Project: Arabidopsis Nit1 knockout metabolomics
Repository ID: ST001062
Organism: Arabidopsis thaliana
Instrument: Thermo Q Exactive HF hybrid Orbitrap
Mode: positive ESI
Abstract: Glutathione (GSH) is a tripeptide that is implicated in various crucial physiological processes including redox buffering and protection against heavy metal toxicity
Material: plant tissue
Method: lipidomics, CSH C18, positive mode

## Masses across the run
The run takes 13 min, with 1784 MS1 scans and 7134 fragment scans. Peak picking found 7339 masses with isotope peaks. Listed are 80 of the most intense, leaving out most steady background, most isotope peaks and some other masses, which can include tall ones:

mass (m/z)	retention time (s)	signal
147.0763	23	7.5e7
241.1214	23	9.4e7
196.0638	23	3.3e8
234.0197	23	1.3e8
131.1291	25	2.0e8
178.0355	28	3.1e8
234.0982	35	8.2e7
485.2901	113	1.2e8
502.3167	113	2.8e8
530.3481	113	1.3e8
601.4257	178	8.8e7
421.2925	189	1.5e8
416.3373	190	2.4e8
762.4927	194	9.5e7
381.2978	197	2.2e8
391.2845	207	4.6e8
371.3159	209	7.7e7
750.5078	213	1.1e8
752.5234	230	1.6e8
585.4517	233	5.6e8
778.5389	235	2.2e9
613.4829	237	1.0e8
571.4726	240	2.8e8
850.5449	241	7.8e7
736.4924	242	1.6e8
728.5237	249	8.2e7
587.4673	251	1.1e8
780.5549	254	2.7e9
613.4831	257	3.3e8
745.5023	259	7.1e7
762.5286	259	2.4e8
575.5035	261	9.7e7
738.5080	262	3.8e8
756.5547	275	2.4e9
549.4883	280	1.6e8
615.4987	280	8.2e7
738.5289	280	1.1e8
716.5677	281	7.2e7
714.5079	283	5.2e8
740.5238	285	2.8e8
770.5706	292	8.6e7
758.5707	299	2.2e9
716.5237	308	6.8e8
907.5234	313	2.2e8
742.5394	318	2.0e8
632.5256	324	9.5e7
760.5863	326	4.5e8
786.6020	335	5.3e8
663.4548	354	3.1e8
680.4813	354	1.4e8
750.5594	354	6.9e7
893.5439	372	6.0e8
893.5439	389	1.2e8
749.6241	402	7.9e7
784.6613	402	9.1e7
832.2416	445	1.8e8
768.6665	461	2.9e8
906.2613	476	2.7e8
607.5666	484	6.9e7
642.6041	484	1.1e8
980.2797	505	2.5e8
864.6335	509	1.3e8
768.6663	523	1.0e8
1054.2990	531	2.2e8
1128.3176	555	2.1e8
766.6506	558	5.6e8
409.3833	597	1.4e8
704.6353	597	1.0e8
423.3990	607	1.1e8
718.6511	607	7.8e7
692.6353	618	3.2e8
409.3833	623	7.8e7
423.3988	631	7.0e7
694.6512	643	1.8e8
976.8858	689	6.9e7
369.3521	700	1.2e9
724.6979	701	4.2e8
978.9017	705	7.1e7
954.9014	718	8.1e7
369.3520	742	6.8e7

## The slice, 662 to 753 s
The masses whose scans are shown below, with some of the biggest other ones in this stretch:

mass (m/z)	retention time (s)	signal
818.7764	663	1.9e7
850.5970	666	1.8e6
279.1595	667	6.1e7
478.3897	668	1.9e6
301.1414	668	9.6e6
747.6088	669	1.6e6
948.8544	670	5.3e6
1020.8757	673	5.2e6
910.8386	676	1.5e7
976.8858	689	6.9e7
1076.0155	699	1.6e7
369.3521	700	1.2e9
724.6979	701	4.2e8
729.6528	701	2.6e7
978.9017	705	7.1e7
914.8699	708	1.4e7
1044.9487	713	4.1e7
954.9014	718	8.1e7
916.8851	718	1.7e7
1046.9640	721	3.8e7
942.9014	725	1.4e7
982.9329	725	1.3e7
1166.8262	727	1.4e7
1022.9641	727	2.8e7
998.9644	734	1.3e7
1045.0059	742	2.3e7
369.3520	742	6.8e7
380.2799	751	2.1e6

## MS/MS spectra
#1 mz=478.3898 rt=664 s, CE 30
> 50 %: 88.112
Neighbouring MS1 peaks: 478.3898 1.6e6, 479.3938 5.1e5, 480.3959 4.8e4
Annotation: Ion formula C29H52NO4+; adduct and structure open. Confidence 0.90. Class: Steroids and steroid derivatives. A better scan would help confirm this.
Peaks:
  88.112 C5H14N+

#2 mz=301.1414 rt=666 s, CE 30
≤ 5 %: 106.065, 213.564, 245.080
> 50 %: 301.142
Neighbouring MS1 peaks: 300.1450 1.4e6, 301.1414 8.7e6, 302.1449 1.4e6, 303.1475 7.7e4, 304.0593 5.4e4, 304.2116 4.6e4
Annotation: Ion formula probably C16H22NaO4+. A better scan would help confirm this.

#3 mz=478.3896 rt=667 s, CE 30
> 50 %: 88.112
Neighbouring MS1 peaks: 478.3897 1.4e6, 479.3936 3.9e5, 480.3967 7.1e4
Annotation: Ion formula probably C29H52NO4+. Confidence 0.85.
Peaks:
  88.112 C5H14N+

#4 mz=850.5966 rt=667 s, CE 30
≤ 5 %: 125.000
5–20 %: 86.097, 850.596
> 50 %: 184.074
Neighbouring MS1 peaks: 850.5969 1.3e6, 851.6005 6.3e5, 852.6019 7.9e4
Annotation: Ion C48H85NO9P+, likely [M+H]+ of C48H84NO9P; structure open. Confidence 0.89. Class: Glycerophospholipids.
Peaks:
  850.596 C48H85NO9P+ (precursor)
  184.074 C5H15NO4P+
  125.000 C2H6O4P+
  86.097 C5H12N+

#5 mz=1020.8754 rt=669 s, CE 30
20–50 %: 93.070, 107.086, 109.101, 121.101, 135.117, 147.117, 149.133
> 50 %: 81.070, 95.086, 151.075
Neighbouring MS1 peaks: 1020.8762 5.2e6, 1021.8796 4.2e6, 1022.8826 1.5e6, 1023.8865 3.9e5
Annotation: Small ions: 151.075 C9H11O2+, 149.133 C11H17+, 147.117 C11H15+, 135.117 C10H15+, 109.101 C8H13+, 107.086 C8H11+, 95.086 C7H11+, 93.070 C7H9+, 81.070 C6H9+.

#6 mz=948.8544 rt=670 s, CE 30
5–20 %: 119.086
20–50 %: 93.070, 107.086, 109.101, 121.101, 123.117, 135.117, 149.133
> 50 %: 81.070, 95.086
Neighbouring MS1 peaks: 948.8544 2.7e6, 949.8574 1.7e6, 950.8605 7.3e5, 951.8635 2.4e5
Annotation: Small ions: 149.133 C11H17+, 135.117 C10H15+, 123.117 C9H15+, 119.086 C9H11+, 109.101 C8H13+, 107.086 C8H11+, 95.086 C7H11+, 93.070 C7H9+, 81.070 C6H9+.

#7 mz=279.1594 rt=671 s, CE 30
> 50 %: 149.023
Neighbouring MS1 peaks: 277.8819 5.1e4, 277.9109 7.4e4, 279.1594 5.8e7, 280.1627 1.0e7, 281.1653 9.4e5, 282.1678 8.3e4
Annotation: Tentatively Dibutyl phthalate, CCCCOC(=O)c1ccccc1C(=O)OCCCC or a related isomer (C16H22O4, [M+H]+). Confidence 0.61. Class: Benzene and substituted derivatives.
Chance of each structure for C16H22O4 [M+H]+:
  Dibutyl phthalate, CCCCOC(=O)c1ccccc1C(=O)OCCCC 47%
  Diisobutyl phthalate, CC(C)COC(=O)c1ccccc1C(=O)OCC(C)C 6%
  Octyl hydrogen phthalate, CCCCCCCCOC(=O)c1ccccc1C(=O)O 5%
  none of these 42%
Peaks:
  149.023 C8H5O3+

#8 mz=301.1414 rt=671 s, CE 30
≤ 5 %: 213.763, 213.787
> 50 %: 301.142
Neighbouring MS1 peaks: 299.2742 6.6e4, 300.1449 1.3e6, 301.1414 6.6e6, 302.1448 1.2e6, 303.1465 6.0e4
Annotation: Ion formula probably C16H22NaO4+. A better scan would help confirm this.

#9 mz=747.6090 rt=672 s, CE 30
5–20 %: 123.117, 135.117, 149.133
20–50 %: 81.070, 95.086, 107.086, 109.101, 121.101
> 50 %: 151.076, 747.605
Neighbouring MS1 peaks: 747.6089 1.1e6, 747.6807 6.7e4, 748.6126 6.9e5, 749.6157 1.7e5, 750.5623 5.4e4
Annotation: Candidate ion formulas, none certain: C53H79O2+ 0.74; C41H83N2O9+ 0.09. If right, neutral C53H78O2, [M+H]+. Under C53H79O2+: assigned ions: 151.076 C9H11O2+, 149.133 C11H17+, 135.117 C10H15+, 123.117 C9H15+, 109.101 C8H13+, 107.086 C8H11+, 95.086 C7H11+, 81.070 C6H9+.

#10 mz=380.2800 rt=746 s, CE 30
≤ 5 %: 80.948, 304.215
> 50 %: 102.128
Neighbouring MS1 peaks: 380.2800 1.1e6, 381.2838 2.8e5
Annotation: Ion formula C22H38NO4+; adduct and structure open. Confidence 0.93.
Peaks:
  102.128 C6H16N+

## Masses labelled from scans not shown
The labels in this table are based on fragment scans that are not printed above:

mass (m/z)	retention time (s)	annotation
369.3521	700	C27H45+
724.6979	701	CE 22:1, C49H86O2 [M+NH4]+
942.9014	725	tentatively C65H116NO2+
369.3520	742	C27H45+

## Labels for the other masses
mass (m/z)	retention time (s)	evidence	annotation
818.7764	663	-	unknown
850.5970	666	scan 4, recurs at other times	probably C48H84NO9P [M+H]+ (perhaps background, or a peak's tail)
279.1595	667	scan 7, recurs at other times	tentatively Dibutyl phthalate or an isomer, C16H22O4 [M+H]+, usually a lab contaminant (perhaps background, or a peak's tail)
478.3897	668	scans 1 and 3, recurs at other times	probably C29H52NO4+ (perhaps background, or a peak's tail)
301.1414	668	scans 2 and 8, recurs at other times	tentatively C16H22NaO4+ (perhaps background, or a peak's tail)
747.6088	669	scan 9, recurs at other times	unknown (perhaps background, or a peak's tail)
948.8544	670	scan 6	unknown
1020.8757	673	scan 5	unknown
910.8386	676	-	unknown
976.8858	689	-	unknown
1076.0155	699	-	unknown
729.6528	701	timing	probably [M+Na]+ of the molecule that gives 724.6979 (CE 22:1)
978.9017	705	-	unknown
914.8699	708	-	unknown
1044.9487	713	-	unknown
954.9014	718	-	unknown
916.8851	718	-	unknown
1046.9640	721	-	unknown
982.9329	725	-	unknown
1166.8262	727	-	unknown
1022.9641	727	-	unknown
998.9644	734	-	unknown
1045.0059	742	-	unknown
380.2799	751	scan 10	C22H38NO4+

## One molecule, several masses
- At 701 s, 2 masses probably come from one molecule, CE 22:1 (C49H86O2): 724.6979 [M+NH4]+ and 729.6528 [M+Na]+.